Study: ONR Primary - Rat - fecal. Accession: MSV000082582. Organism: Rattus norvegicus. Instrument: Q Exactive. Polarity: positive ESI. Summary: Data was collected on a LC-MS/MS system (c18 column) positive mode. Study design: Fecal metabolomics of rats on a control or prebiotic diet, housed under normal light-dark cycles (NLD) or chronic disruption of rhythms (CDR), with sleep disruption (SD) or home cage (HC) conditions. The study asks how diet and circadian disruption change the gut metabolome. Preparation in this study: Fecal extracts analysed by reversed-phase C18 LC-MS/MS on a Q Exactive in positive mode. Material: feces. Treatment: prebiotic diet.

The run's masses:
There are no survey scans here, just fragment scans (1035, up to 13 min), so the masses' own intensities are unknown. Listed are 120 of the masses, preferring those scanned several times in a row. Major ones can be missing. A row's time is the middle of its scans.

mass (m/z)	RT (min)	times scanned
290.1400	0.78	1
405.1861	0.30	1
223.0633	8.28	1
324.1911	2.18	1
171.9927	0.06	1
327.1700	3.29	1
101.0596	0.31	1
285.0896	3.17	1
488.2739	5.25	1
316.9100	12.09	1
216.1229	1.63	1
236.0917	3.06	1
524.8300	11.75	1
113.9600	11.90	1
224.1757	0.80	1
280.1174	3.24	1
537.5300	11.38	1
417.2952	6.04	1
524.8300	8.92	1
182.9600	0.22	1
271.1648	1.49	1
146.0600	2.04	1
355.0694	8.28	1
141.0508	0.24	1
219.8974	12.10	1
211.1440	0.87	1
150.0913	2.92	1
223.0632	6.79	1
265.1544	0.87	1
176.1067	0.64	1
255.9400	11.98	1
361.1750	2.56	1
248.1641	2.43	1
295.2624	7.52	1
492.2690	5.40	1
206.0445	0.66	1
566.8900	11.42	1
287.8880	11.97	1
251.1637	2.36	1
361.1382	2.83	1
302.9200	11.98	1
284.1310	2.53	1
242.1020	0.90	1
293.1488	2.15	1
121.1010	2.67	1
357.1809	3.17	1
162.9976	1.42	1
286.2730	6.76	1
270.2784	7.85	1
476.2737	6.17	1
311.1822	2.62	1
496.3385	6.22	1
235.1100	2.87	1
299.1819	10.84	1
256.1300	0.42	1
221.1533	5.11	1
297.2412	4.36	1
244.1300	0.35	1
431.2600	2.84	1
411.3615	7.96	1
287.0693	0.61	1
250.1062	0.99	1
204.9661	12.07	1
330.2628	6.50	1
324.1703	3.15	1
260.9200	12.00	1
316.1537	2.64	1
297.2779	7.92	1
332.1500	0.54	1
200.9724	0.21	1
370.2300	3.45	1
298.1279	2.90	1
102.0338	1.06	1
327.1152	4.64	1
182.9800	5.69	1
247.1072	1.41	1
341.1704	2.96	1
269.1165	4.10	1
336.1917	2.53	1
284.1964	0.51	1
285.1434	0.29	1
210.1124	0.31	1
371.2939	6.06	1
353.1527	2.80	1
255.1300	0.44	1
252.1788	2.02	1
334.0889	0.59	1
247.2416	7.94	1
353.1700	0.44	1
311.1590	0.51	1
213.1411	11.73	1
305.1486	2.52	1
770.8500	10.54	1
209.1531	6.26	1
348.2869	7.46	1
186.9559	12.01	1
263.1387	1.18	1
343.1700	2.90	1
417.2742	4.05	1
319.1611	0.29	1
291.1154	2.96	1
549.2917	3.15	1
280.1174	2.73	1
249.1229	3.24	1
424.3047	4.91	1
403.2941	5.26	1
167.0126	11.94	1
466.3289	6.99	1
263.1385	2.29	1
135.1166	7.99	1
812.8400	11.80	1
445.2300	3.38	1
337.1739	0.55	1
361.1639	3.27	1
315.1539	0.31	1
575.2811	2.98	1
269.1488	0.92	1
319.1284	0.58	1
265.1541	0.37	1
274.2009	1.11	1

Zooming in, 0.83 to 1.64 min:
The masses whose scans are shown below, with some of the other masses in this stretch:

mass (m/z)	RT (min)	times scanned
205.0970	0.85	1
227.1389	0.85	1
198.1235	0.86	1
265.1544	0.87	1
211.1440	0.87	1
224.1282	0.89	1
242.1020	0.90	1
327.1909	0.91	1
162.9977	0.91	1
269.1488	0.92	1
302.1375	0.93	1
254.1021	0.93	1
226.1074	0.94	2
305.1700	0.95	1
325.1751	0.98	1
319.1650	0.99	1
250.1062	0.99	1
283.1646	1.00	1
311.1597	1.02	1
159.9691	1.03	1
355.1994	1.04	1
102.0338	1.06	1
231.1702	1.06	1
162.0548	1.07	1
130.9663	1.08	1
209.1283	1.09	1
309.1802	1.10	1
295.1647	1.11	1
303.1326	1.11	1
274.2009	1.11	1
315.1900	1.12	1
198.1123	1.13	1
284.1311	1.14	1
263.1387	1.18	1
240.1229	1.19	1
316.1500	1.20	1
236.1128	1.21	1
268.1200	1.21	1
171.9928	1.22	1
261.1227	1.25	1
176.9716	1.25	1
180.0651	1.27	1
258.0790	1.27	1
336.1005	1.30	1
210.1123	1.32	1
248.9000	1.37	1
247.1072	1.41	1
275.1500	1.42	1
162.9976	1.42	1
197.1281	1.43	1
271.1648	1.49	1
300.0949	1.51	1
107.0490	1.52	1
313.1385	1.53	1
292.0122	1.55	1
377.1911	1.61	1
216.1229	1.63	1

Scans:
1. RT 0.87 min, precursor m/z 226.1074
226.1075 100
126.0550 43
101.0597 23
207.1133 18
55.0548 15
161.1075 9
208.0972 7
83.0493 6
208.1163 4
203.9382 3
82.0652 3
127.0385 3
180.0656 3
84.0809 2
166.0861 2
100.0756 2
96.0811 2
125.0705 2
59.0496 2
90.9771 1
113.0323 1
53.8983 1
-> Ion C11H16NO4+, likely [M+H]+ of C11H15NO4; structure open.
Fragment ions:
m/z 55.0548 C4H7+
m/z 82.0652 C5H8N+
m/z 83.0493 C5H7O+
m/z 84.0809 C5H10N+
m/z 96.0811 C6H10N+
m/z 100.0756 C5H10NO+
m/z 101.0597 C5H9O2+
m/z 126.0550 C6H8NO2+
m/z 127.0385 C6H7O3+ (loss of C5H9NO)
m/z 166.0861 C9H12NO2+ (loss of C2H4O2)
m/z 180.0656 C9H10NO3+ (loss of C2H6O)
m/z 208.0972 C11H14NO3+ (loss of H2O)
m/z 226.1075 C11H16NO4+ (precursor)
Possible structures for C11H15NO4 [M+H]+ (probability):
5-(3-hydroxy-2-methyl-4-oxo-1-pyridinyl)pentanoic acid, Cc1c(O)c(=O)ccn1CCCCC(=O)O (17%)
none of these (83%)

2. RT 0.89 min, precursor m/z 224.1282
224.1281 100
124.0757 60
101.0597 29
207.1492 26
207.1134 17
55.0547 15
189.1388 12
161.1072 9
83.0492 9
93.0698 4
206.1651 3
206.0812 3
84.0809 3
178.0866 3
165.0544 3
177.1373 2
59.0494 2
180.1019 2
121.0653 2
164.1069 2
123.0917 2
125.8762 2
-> Composition C12H18NO3+; not identified further. This scan alone may not settle the call.
Fragment ions:
m/z 55.0547 C4H7+
m/z 83.0492 C5H7O+
m/z 84.0809 C5H10N+
m/z 93.0698 C7H9+
m/z 101.0597 C5H9O2+
m/z 124.0757 C7H10NO+
m/z 165.0544 C9H9O3+ (loss of C3H9N)
m/z 178.0866 C10H12NO2+ (loss of C2H6O)
m/z 224.1281 C12H18NO3+ (precursor)

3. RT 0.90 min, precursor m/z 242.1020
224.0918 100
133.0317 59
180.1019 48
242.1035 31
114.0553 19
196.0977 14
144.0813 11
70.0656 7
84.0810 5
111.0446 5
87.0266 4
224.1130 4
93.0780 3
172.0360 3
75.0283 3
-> Ion C11H16NO5+, likely [M+H]+ of C11H15NO5; structure open.
Fragment ions:
m/z 70.0656 C4H8N+
m/z 84.0810 C5H10N+
m/z 111.0446 C6H7O2+
m/z 114.0553 C5H8NO2+
m/z 144.0813 C10H10N+
m/z 180.1019 C10H14NO2+ (loss of CH2O3)
m/z 196.0977 C10H14NO3+ (loss of CH2O2)
m/z 224.0918 C11H14NO4+ (loss of H2O)
m/z 242.1035 C11H16NO5+ (precursor)
Possible structures for C11H15NO5 [M+H]+ (probability):
O=C(O)CC=CCC(=O)N1CCCC1C(=O)O (in silico) (18%)
none of these (82%)

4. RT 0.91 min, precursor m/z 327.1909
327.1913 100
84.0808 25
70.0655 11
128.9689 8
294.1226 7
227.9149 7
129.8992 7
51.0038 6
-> Low-mass fragments fit 84.0808 C5H10N+, 70.0655 C4H8N+. Often a marker: 84.0808 (lysine or pipecolate immonium), 70.0655 (proline immonium); isomers are possible. Formula: undetermined. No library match.

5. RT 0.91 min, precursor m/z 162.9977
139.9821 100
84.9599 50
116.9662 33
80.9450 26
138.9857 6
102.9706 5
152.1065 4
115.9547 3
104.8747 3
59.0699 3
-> Reads as inorganic or metal-containing ion.

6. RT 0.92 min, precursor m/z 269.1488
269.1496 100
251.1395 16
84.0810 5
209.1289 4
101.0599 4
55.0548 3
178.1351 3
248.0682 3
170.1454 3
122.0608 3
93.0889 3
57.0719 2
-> Ion formula probably C13H21N2O4+.
Fragment ions:
m/z 55.0548 C4H7+
m/z 84.0810 C5H10N+
m/z 101.0599 C5H9O2+
m/z 122.0608 C7H8NO+
m/z 178.1351 C12H18O+•
m/z 209.1289 C11H17N2O2+ (loss of C2H4O2)
m/z 251.1395 C13H19N2O3+ (loss of H2O)
m/z 269.1496 C13H21N2O4+ (precursor)

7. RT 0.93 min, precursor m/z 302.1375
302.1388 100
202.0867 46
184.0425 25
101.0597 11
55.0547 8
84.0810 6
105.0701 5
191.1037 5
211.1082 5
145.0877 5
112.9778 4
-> Ion formula probably C17H20NO4+. This scan alone may not settle the call.
Fragment ions:
m/z 55.0547 C4H7+
m/z 84.0810 C5H10N+
m/z 101.0597 C5H9O2+
m/z 105.0701 C8H9+
m/z 145.0877 C10H11N+•
m/z 202.0867 C12H12NO2+
m/z 302.1388 C17H20NO4+ (precursor)

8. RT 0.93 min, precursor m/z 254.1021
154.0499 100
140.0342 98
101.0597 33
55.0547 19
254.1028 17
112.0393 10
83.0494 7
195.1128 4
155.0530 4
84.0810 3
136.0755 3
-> Composition C12H16NO5+; not identified further.
Fragment ions:
m/z 55.0547 C4H7+
m/z 83.0494 C5H7O+
m/z 101.0597 C5H9O2+
m/z 112.0393 C5H6NO2+
m/z 140.0342 C6H6NO3+
m/z 154.0499 C7H8NO3+
m/z 254.1028 C12H16NO5+ (precursor)

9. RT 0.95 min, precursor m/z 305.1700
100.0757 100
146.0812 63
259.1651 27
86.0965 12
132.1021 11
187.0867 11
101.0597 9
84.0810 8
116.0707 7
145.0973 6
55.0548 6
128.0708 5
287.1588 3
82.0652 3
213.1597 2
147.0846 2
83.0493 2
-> Ion C13H25N2O6+, likely [M+H]+ of C13H24N2O6; structure open.
Fragment ions:
m/z 55.0548 C4H7+
m/z 84.0810 C5H10N+
m/z 86.0965 C5H12N+
m/z 100.0757 C5H10NO+
m/z 101.0597 C5H9O2+
m/z 116.0707 C5H10NO2+
m/z 128.0708 C6H10NO2+
m/z 132.1021 C6H14NO2+
m/z 145.0973 C6H13N2O2+
m/z 146.0812 C6H12NO3+
m/z 187.0867 C11H11N2O+
m/z 259.1651 C12H23N2O4+ (loss of CH2O2)
Possible structures for C13H24N2O6 [M+H]+ (probability):
CCC(C)C(NC(=O)C(NC(C)C(=O)O)C(C)O)C(=O)O (in silico) (5%)
CCC(C)C(NC(=O)C(C)NC(C(=O)O)C(C)O)C(=O)O (in silico) (5%)
none of these (90%)

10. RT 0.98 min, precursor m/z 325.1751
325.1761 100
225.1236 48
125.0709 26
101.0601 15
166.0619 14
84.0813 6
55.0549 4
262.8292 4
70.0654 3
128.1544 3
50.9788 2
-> Ion C16H25N2O5+, likely [M+H]+ of C16H24N2O5; structure open. This scan alone may not settle the call.
Fragment ions:
m/z 55.0549 C4H7+
m/z 70.0654 C4H8N+
m/z 84.0813 C5H10N+
m/z 101.0601 C5H9O2+
m/z 125.0709 C6H9N2O+
m/z 166.0619 C9H10O3+•
m/z 225.1236 C11H17N2O3+
m/z 325.1761 C16H25N2O5+ (precursor)

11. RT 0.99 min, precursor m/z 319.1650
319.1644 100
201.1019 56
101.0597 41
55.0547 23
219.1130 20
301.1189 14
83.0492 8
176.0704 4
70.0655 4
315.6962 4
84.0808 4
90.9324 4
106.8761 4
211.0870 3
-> Formula candidates: C17H23N2O4+, score 0.70. Assuming C17H23N2O4+: fragment formulas: 219.1130 C12H15N2O2+, 201.1019 C12H13N2O+, 176.0704 C10H10NO2+, 101.0597 C5H9O2+, 84.0808 C5H10N+, 83.0492 C5H7O+, 70.0655 C4H8N+, 55.0547 C4H7+. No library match.

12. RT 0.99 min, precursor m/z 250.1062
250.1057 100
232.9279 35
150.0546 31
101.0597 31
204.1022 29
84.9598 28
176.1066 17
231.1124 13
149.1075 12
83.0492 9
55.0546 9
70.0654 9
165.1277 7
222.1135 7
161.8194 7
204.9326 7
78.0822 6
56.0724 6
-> Ion formula probably C13H16NO4+. The call may need more than this one scan.
Fragment ions:
m/z 55.0546 C4H7+
m/z 70.0654 C4H8N+
m/z 83.0492 C5H7O+
m/z 101.0597 C5H9O2+
m/z 150.0546 C8H8NO2+
m/z 176.1066 C11H14NO+ (loss of C2H2O3)
m/z 204.1022 C12H14NO2+ (loss of CH2O2)
m/z 222.1135 C12H16NO3+ (loss of CO)
m/z 250.1057 C13H16NO4+ (precursor)

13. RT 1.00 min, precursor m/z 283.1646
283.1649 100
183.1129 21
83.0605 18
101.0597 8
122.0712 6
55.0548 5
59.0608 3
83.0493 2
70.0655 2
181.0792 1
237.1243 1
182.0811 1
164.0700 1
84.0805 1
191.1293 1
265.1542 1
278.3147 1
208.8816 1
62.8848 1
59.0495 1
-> Composition C14H23N2O4+; not identified further. This ion alone may not settle the call.
Fragment ions:
m/z 55.0548 C4H7+
m/z 59.0608 C2H7N2+
m/z 70.0655 C4H8N+
m/z 83.0493 C5H7O+
m/z 83.0605 C4H7N2+
m/z 101.0597 C5H9O2+
m/z 182.0811 C9H12NO3+
m/z 183.1129 C9H15N2O2+
m/z 237.1243 C12H17N2O3+ (loss of C2H6O)
m/z 283.1649 C14H23N2O4+ (precursor)

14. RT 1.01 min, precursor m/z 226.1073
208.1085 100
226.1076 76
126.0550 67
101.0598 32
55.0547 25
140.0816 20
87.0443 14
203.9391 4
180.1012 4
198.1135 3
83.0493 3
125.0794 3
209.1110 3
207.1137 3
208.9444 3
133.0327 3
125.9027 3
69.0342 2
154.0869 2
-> Ion C11H16NO4+, likely [M+H]+ of C11H15NO4; structure open.
Fragment ions:
m/z 55.0547 C4H7+
m/z 87.0443 C4H7O2+
m/z 101.0598 C5H9O2+
m/z 126.0550 C6H8NO2+
m/z 226.1076 C11H16NO4+ (precursor)

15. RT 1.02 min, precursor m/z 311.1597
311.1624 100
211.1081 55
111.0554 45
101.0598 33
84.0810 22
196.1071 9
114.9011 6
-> Formula candidates: C15H23N2O5+, score 0.77. If right, neutral C15H22N2O5, [M+H]+. Assuming C15H23N2O5+: assigned product ions: 211.1081 C10H15N2O3+, 111.0554 C5H7N2O+, 101.0598 C5H9O2+, 84.0810 C5H10N+. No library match.

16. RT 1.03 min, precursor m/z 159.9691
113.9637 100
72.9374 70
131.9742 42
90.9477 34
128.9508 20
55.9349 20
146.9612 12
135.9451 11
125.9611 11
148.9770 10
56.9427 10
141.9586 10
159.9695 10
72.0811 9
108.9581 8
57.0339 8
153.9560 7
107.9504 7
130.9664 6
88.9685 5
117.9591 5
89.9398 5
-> Reads as inorganic or metal-containing ion.

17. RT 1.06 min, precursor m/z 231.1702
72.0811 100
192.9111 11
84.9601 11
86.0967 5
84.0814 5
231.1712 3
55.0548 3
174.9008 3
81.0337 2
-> Ion C11H23N2O3+, likely [M+H]+ of C11H22N2O3; structure open.
Fragment ions:
m/z 72.0811 C4H10N+
m/z 84.0814 C5H10N+
m/z 86.0967 C5H12N+
m/z 231.1712 C11H23N2O3+ (precursor)
Possible structures for C11H22N2O3 [M+H]+ (probability):
Valylleucine, CC(C)CC(NC(=O)C(N)C(C)C)C(=O)O (8%)
ValylIsoleucine, CCC(C)C(NC(=O)C(N)C(C)C)C(=O)O (5%)
none of these (87%)

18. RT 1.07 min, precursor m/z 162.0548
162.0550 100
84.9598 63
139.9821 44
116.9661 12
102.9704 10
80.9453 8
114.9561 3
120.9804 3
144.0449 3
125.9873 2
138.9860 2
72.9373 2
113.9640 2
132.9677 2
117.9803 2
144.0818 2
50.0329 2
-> Composition C9H8NO2+; not identified further. Possibly formed in the source. Much of the strong signal is not assigned to this ion.

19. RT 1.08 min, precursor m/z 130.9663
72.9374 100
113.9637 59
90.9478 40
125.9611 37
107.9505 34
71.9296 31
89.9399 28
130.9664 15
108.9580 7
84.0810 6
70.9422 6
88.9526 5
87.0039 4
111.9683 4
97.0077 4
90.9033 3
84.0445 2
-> Reads as inorganic or metal-containing ion.

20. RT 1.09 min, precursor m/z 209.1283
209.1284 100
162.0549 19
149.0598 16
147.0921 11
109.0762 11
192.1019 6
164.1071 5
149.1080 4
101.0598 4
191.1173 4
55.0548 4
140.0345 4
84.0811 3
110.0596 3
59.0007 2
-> Composition C11H17N2O2+; not identified further.
Fragment ions:
m/z 55.0548 C4H7+
m/z 84.0811 C5H10N+
m/z 101.0598 C5H9O2+
m/z 109.0762 C6H9N2+
m/z 110.0596 C6H8NO+ (loss of C5H9NO)
m/z 147.0921 C9H11N2+ (loss of C2H6O2)
m/z 149.0598 C9H9O2+ (loss of C2H8N2)
m/z 149.1080 C9H13N2+ (loss of C2H4O2)
m/z 164.1071 C10H14NO+ (loss of CH3NO)
m/z 191.1173 C11H15N2O+ (loss of H2O)
m/z 192.1019 C11H14NO2+ (loss of NH3)
m/z 209.1284 C11H17N2O2+ (precursor)

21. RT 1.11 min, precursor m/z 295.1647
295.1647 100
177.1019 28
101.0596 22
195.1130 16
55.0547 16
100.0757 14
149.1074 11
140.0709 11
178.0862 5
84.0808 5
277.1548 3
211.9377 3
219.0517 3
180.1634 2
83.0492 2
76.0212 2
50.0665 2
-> Composition C15H23N2O4+; not identified further.
Fragment ions:
m/z 55.0547 C4H7+
m/z 83.0492 C5H7O+
m/z 84.0808 C5H10N+
m/z 100.0757 C5H10NO+
m/z 101.0596 C5H9O2+
m/z 140.0709 C7H10NO2+
m/z 149.1074 C9H13N2+
m/z 177.1019 C10H13N2O+
m/z 178.0862 C10H12NO2+
m/z 195.1130 C10H15N2O2+
m/z 277.1548 C15H21N2O3+ (loss of H2O)
m/z 295.1647 C15H23N2O4+ (precursor)

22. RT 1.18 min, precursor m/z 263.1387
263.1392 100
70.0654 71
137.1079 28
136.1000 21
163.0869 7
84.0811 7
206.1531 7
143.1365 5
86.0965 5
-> Ion C14H19N2O3+, likely [M+H]+ of C14H18N2O3; structure open.
Fragment ions:
m/z 70.0654 C4H8N+
m/z 84.0811 C5H10N+
m/z 86.0965 C5H12N+
m/z 136.1000 C8H12N2+•
m/z 137.1079 C8H13N2+
m/z 163.0869 C9H11N2O+
m/z 263.1392 C14H19N2O3+ (precursor)

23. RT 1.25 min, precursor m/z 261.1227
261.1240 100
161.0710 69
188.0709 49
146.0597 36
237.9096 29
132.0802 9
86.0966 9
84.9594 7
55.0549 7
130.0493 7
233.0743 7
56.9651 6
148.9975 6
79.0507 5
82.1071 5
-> Composition C14H17N2O3+; not identified further.
Fragment ions:
m/z 55.0549 C4H7+
m/z 86.0966 C5H12N+
m/z 130.0493 C5H8NO3+
m/z 132.0802 C9H10N+
m/z 146.0597 C9H8NO+
m/z 161.0710 C9H9N2O+
m/z 188.0709 C11H10NO2+ (loss of C3H7NO)
m/z 261.1240 C14H17N2O3+ (precursor)

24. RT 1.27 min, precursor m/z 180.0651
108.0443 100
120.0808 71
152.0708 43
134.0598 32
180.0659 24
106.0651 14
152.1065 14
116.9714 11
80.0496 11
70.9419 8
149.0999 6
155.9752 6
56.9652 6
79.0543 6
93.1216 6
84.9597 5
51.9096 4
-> Composition C9H10NO3+; not identified further.
Fragment ions:
m/z 79.0543 C6H7+
m/z 80.0496 C5H6N+
m/z 106.0651 C7H8N+ (loss of C2H2O3)
m/z 108.0443 C6H6NO+ (loss of C3H4O2)
m/z 134.0598 C8H8NO+ (loss of CH2O2)
m/z 152.0708 C8H10NO2+ (loss of CO)
m/z 180.0659 C9H10NO3+ (precursor)
Possible structures (probability):
2-[2-formyl-5-(hydroxymethyl)pyrrol-1-yl]propanoic acid, CC(C(=O)O)n1c(C=O)ccc1CO as [M+H-H2O]+ (in silico) (12%)
CC1C(=O)OCc2ccc(C=O)n21 as [M+H]+ (8%)
none of these (80%)

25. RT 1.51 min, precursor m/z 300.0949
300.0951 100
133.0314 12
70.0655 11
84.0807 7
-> Ion C13H15N3NaO4+, likely [M+Na]+ of C13H15N3O4; structure open. This ion alone may not settle the call.
Fragment ions:
m/z 70.0655 C4H8N+
m/z 84.0807 C5H10N+
m/z 300.0951 C13H15N3NaO4+ (precursor)

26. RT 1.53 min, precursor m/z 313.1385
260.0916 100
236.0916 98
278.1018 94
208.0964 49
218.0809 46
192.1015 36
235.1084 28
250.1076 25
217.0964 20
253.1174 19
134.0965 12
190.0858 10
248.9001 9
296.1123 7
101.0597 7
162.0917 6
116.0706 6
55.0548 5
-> Ion C14H21N2O6+, likely [M+H]+ of C14H20N2O6; structure open.
Fragment ions:
m/z 55.0548 C4H7+
m/z 101.0597 C5H9O2+
m/z 116.0706 C5H10NO2+
m/z 134.0965 C9H12N+
m/z 162.0917 C10H12NO+
m/z 190.0858 C11H12NO2+
m/z 192.1015 C11H14NO2+
m/z 208.0964 C11H14NO3+
m/z 217.0964 C12H13N2O2+
m/z 218.0809 C12H12NO3+
m/z 235.1084 C12H15N2O3+ (loss of C2H6O3)
m/z 236.0916 C12H14NO4+ (loss of C2H7NO2)
m/z 250.1076 C13H16NO4+ (loss of CH5NO2)
m/z 253.1174 C12H17N2O4+ (loss of C2H4O2)
m/z 260.0916 C14H14NO4+ (loss of 2 H2O + NH3)
m/z 278.1018 C14H16NO5+ (loss of H2O + NH3)
m/z 296.1123 C14H18NO6+ (loss of NH3)

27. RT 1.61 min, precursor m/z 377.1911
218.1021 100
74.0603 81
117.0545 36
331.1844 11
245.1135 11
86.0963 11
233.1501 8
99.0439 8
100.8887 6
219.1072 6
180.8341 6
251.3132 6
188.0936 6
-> Ion C16H29N2O8+, likely [M+H]+ of C16H28N2O8; structure open.
Fragment ions:
m/z 74.0603 C3H8NO+
m/z 86.0963 C5H12N+
m/z 99.0439 C5H7O2+
m/z 117.0545 C5H9O3+
m/z 218.1021 C9H16NO5+
m/z 233.1501 C10H21N2O4+
m/z 245.1135 C10H17N2O5+
m/z 331.1844 C15H27N2O6+ (loss of CH2O2)

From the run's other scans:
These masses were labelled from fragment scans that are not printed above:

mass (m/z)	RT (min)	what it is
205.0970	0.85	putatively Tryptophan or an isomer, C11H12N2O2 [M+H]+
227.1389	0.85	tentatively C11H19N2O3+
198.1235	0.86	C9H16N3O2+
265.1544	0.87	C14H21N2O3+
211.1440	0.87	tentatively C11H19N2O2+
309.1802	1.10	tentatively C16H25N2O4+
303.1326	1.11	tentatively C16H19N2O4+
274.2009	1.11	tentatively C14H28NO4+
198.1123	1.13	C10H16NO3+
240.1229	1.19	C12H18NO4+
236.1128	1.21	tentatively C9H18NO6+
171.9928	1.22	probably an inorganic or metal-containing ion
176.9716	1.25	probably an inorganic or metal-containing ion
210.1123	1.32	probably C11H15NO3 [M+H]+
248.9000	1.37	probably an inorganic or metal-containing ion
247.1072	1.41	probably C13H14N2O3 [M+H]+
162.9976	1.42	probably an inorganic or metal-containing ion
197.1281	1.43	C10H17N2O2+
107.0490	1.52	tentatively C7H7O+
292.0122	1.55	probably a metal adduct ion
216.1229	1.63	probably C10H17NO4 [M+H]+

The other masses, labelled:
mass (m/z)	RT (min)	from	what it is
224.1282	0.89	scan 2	probably C12H18NO3+
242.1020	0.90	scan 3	probably C11H15NO5 [M+H]+
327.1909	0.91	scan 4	unknown
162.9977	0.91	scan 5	probably an inorganic or metal-containing ion
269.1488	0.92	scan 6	tentatively C13H21N2O4+
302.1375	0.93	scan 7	tentatively C17H20NO4+
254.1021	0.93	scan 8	C12H16NO5+
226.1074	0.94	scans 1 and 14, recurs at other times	probably C11H15NO4 [M+H]+ (perhaps background, or a peak's tail)
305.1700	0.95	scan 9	probably C13H24N2O6 [M+H]+
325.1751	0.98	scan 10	probably C16H24N2O5 [M+H]+
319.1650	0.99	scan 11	unknown
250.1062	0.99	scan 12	tentatively C13H16NO4+
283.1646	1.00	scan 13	probably C14H23N2O4+
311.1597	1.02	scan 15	unknown
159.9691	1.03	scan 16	probably an inorganic or metal-containing ion
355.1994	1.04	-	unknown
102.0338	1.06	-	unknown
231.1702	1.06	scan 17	probably C11H22N2O3 [M+H]+
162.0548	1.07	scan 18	probably C9H8NO2+ (the spectrum may be mixed)
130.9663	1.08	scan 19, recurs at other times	probably an inorganic or metal-containing ion (perhaps background, or a peak's tail)
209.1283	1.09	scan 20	C11H17N2O2+
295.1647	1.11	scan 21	C15H23N2O4+
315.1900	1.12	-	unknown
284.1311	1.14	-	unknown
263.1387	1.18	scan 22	probably C14H18N2O3 [M+H]+
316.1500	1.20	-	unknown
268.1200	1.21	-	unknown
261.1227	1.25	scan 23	C14H17N2O3+
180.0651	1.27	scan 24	C9H10NO3+
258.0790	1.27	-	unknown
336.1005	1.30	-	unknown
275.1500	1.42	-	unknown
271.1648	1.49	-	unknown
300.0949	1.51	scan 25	probably C13H15N3O4 [M+Na]+
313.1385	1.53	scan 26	probably C14H20N2O6 [M+H]+
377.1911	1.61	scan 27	probably C16H28N2O8 [M+H]+